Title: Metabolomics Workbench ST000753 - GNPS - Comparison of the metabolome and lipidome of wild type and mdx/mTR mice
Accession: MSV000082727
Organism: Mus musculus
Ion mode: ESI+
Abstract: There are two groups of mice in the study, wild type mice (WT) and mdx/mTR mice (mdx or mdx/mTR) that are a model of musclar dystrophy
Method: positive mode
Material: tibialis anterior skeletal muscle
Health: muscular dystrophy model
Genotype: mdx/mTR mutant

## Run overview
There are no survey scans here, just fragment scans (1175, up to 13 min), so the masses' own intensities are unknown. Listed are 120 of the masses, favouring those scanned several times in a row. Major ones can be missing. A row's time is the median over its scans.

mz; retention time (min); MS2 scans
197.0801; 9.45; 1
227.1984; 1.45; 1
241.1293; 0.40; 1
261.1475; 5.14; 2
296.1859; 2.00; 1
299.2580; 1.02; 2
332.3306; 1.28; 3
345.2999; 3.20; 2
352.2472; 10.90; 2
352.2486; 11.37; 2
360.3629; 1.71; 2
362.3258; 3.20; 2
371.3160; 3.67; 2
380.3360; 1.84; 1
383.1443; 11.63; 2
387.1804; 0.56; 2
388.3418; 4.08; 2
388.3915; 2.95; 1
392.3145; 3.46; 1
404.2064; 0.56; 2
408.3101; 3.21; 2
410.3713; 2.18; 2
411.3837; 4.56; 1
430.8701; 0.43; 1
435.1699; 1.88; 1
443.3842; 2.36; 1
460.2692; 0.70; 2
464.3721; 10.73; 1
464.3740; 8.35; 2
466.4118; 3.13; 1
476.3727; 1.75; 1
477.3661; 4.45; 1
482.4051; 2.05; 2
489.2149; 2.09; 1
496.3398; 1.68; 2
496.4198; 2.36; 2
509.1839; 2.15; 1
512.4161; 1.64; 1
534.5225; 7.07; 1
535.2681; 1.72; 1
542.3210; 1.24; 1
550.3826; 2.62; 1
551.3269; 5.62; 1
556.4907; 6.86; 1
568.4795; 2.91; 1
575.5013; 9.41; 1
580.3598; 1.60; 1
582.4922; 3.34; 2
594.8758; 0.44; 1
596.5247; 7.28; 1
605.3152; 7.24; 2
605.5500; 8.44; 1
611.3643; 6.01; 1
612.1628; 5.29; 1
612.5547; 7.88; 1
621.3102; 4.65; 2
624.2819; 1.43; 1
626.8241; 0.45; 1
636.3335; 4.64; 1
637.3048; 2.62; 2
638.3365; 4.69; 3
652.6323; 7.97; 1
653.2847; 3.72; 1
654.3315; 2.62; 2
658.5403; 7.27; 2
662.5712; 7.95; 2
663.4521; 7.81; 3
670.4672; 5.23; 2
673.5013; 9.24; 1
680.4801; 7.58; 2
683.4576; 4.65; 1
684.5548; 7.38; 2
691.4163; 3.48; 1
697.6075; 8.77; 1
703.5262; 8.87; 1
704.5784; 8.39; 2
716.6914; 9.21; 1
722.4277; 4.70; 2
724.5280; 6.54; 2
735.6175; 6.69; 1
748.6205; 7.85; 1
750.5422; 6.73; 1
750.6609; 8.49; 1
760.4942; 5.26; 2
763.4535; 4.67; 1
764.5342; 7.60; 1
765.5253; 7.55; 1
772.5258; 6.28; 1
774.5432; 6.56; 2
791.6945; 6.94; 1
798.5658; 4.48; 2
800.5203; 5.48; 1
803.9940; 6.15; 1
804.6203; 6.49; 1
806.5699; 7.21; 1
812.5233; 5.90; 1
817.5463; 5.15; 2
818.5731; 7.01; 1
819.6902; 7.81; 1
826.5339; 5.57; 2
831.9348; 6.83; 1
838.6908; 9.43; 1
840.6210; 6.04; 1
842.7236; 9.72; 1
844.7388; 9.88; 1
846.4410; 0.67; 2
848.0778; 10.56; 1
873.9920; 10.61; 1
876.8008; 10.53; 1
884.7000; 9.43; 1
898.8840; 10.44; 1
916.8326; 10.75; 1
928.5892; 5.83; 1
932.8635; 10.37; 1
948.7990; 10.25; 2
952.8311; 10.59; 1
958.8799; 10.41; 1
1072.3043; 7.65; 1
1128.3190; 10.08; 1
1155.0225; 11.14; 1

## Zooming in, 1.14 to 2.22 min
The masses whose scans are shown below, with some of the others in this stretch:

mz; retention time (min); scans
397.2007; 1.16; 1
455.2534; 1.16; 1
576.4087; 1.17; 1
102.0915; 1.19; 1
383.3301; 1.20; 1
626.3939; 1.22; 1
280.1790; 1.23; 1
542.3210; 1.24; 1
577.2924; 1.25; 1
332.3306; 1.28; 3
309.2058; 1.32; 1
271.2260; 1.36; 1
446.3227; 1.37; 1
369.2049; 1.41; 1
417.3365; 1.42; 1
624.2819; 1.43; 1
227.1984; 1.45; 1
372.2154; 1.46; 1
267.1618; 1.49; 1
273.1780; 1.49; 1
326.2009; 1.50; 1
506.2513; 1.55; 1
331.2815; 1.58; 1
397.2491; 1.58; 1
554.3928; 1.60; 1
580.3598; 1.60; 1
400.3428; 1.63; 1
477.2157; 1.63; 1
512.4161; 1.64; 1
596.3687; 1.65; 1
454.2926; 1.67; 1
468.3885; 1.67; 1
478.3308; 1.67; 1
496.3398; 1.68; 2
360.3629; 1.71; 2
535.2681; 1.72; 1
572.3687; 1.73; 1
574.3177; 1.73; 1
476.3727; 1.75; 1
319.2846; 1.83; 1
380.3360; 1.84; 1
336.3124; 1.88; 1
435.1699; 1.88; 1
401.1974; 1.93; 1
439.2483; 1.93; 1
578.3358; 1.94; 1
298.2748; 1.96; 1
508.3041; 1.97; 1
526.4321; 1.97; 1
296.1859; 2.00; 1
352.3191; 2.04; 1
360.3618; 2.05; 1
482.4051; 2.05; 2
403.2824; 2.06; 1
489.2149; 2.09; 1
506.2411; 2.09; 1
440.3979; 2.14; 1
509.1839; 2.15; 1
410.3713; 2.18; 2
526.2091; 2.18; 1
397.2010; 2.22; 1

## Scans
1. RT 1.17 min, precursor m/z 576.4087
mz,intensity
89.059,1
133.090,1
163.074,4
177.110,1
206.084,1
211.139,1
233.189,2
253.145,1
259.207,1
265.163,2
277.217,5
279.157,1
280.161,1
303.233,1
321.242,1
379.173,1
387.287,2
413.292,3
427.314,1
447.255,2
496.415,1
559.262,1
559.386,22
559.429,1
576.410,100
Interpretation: Fragments with one fitting formula: 89.059 C4H9O2+. No confident formula. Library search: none.

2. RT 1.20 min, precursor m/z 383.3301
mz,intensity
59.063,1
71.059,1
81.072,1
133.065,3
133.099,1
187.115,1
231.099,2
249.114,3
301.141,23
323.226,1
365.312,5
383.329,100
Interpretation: Tentative composition C27H43O+. The call may need more than this one scan.

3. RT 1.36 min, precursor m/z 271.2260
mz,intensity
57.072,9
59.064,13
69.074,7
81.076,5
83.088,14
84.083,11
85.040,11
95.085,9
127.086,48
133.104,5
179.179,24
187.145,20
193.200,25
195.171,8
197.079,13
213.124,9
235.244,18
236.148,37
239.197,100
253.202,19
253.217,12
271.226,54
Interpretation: Tentative composition C16H31O3+. This scan alone may not settle the call. Much of the strong signal is not assigned to this ion.

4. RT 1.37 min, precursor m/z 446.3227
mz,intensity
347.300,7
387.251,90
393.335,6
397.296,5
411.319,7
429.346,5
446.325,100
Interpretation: Tentatively the lipid CAR 18:2 (C25H45NO4, [M+Na]+).
Peak formulas, by exact mass: m/z 387.251 C22H36NaO4+ loss of C3H9N | m/z 393.335 C25H45O3+ loss of NNaO | m/z 446.325 C25H45NNaO4+ precursor

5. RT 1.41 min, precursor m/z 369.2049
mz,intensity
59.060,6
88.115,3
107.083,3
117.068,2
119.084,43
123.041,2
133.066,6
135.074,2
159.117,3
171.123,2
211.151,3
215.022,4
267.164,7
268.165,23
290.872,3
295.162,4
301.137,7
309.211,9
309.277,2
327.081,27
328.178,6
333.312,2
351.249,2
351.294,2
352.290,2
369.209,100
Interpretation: Fragments with one fitting formula: 159.117 C12H15+, 59.060 C2H7N2+. No confident formula. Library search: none.

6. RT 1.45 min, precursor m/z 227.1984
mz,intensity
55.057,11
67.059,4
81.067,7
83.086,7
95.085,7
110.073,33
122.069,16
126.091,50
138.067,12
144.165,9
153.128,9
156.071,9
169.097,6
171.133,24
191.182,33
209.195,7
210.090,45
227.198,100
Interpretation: Fragments with one fitting formula: 153.128 C10H17O+, 95.085 C7H11+. No confident formula. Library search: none.

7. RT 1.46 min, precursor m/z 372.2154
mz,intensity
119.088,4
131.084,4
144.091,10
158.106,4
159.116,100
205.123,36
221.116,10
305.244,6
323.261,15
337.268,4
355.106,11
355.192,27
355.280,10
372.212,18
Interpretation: Tentative composition C22H30NO4+. This scan alone may not settle the call.
Peak formulas, by exact mass: m/z 131.084 C10H11+ | m/z 159.116 C12H15+ | m/z 205.123 C13H17O2+ loss of C9H13NO2 | m/z 221.116 C13H17O3+ loss of C9H13NO

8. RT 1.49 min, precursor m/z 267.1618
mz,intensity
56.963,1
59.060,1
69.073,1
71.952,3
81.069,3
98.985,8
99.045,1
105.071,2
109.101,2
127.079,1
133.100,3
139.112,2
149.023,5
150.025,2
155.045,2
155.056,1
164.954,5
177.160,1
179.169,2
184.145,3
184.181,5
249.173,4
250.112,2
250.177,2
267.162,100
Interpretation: Fragments with one fitting formula: 133.100 C10H13+, 109.101 C8H13+, 59.060 C2H7N2+. No confident formula. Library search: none.

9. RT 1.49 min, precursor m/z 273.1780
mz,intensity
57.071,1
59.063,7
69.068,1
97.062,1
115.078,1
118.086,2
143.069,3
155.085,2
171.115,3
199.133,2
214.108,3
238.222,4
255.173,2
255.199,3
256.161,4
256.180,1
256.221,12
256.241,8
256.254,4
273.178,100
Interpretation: Fragments with one fitting formula: 118.086 C5H12NO2+. No confident formula. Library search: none.

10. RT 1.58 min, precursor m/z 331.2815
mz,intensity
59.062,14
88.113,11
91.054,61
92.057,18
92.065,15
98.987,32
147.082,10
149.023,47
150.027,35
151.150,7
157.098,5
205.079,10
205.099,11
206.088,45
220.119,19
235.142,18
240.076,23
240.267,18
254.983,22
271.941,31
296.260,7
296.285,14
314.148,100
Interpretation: Fragments with one fitting formula: 91.054 C7H7+, 88.113 C5H14N+. No confident formula. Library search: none.

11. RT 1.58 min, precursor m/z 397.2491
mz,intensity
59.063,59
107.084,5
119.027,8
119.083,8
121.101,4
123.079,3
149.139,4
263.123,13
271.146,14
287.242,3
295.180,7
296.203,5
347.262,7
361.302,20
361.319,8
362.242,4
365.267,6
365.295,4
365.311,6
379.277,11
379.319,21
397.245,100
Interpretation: Fragments with one fitting formula: 149.139 C5H17N4O+, 121.101 C9H13+. No confident formula. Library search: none.

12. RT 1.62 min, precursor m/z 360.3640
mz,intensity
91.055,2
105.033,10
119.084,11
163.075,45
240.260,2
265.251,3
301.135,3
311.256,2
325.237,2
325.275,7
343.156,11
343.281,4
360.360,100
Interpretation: The ion is C25H46N+. This scan alone may not settle the call.

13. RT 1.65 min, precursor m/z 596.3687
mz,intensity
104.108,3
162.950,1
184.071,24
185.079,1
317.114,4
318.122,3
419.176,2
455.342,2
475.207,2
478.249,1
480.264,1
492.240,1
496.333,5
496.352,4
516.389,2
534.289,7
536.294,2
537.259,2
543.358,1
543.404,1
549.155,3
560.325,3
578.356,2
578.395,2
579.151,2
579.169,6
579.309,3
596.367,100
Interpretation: Tentative composition C32H55NO7P+.

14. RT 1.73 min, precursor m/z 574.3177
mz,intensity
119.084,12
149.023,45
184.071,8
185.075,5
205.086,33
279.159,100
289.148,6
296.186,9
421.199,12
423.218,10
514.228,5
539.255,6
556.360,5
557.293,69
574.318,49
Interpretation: Precursor loses NH3 to 557.293. No confident formula. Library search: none.

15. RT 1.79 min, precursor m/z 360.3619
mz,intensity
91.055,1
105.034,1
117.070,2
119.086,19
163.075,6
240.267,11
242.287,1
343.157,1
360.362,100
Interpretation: Ion C25H46N+, likely [M]+ of C25H46N; structure open. Class: Benzene and substituted derivatives.
Ranked candidates for C25H46N [M]+: (4-ethylphenyl)methyl-dimethyl-tetradecylazanium, CCCCCCCCCCCCCC[N+](C)(C)Cc1ccc(CC)cc1 44% | other 56%
Peak formulas, by exact mass: m/z 91.055 C7H7+ | m/z 117.070 C9H9+ | m/z 119.086 C9H11+ | m/z 240.267 C16H34N+ loss of C9H12 | m/z 360.362 C25H46N+ precursor

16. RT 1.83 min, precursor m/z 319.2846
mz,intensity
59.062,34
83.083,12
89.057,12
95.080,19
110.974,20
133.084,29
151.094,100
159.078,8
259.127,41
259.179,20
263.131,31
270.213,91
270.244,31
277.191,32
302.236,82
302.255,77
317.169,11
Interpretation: Tentative composition C18H39O4+. The call may need more than this one scan.

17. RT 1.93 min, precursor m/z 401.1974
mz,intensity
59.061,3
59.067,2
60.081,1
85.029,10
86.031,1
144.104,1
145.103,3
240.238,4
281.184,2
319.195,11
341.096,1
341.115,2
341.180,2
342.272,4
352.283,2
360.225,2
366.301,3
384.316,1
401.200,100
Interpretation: Fragments with one fitting formula: 85.029 C4H5O2+, 60.081 C3H10N+, 59.061 C2H7N2+. No confident formula. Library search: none.

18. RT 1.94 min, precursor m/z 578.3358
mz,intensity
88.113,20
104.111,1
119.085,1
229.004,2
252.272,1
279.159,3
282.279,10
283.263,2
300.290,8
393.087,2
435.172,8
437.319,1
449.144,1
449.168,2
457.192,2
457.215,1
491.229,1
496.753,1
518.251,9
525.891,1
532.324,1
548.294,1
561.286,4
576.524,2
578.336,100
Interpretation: Fragments with one fitting formula: 119.085 C9H11+, 88.113 C5H14N+. No confident formula. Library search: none.

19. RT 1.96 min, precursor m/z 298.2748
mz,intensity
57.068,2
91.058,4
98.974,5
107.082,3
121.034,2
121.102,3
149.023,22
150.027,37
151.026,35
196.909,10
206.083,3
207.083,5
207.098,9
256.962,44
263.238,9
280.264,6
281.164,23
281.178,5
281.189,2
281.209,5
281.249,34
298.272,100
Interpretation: Tentative composition C18H36NO2+.

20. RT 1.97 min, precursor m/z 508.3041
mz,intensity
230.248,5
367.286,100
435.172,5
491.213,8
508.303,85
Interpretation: Tentative composition C24H47NO8P+. This scan alone may not settle the call.

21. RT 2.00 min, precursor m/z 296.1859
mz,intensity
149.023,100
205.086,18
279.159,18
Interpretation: Likely Dibutyl phthalate, CCCCOC(=O)c1ccccc1C(=O)OCCCC or a close isomer (C16H22O4, [M+NH4]+). Class: Benzene and substituted derivatives.
Ranked candidates for C16H22O4 [M+NH4]+: Dibutyl phthalate, CCCCOC(=O)c1ccccc1C(=O)OCCCC 45% | Diisobutyl phthalate, CC(C)COC(=O)c1ccccc1C(=O)OCC(C)C 3% | other 52%
Peak formulas, by exact mass: m/z 149.023 C8H5O3+ | m/z 279.159 C16H23O4+ loss of NH3

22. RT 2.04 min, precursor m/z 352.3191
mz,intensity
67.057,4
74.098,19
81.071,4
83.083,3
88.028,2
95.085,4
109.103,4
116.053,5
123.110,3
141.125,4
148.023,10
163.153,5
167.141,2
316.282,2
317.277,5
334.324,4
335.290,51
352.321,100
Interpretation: The ion is C22H42NO2+. This scan alone may not settle the call.

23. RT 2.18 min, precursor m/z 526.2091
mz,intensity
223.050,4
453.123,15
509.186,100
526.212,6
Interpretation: Tentative formulas, best first: C32H29N3NaO3+, score 0.24. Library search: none.

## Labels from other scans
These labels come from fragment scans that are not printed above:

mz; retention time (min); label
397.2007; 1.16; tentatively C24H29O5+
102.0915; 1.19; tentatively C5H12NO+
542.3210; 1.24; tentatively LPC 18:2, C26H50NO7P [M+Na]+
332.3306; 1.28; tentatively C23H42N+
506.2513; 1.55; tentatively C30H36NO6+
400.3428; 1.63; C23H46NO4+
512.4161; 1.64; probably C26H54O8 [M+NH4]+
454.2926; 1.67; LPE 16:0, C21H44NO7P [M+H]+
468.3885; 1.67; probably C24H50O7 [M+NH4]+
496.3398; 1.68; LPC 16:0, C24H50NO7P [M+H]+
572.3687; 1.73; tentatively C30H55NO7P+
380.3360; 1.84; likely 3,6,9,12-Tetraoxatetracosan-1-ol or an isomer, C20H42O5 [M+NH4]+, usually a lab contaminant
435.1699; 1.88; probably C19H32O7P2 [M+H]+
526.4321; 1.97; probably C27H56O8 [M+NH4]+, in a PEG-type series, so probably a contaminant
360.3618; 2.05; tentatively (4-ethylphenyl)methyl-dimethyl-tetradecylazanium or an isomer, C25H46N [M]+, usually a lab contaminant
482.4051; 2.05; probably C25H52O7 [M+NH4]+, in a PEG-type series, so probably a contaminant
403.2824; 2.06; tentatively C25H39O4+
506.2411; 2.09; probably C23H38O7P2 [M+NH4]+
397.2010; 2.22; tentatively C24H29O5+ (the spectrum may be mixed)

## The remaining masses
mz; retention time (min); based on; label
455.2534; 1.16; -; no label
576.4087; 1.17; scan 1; no label
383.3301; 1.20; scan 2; tentatively C27H43O+
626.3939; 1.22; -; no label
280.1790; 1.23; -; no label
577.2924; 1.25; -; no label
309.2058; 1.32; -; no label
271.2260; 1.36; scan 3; tentatively C16H31O3+ (the spectrum may be mixed)
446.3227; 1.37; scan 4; tentatively CAR 18:2, C25H45NO4 [M+Na]+
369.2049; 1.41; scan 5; no label
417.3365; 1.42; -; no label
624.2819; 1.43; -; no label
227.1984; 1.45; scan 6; no label
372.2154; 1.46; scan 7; tentatively C22H30NO4+
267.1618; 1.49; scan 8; no label
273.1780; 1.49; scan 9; no label
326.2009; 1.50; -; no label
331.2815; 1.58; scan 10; no label
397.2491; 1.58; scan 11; no label
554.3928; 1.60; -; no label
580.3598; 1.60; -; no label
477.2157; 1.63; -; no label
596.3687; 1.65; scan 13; tentatively C32H55NO7P+
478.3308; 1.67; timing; probably [M+H-H2O]+ of the molecule that gives 496.3398 (LPC 16:0)
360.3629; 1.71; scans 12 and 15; probably C25H46N [M]+
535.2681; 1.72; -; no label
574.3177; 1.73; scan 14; no label
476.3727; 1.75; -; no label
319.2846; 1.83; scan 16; tentatively C18H39O4+
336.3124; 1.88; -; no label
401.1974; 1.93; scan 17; no label
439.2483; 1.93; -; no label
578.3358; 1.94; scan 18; no label
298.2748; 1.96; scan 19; tentatively C18H36NO2+
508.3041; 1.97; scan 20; tentatively C24H47NO8P+
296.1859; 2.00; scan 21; likely Dibutyl phthalate or an isomer, C16H22O4 [M+NH4]+, usually a lab contaminant
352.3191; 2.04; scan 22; probably C22H42NO2+
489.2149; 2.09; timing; probably [M+H]+ of the molecule that gives 506.2411 (C23H38O7P2)
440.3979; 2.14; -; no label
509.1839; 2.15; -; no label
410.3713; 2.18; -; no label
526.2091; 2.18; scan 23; no label

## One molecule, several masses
- At 1.68 min, 2 masses probably come from one molecule, LPC 16:0 (C24H50NO7P): 496.3398 [M+H]+ and 478.3308 [M+H-H2O]+.
- At 2.09 min, 2 masses probably come from one molecule, C23H38O7P2: 506.2411 [M+NH4]+ and 489.2149 [M+H]+.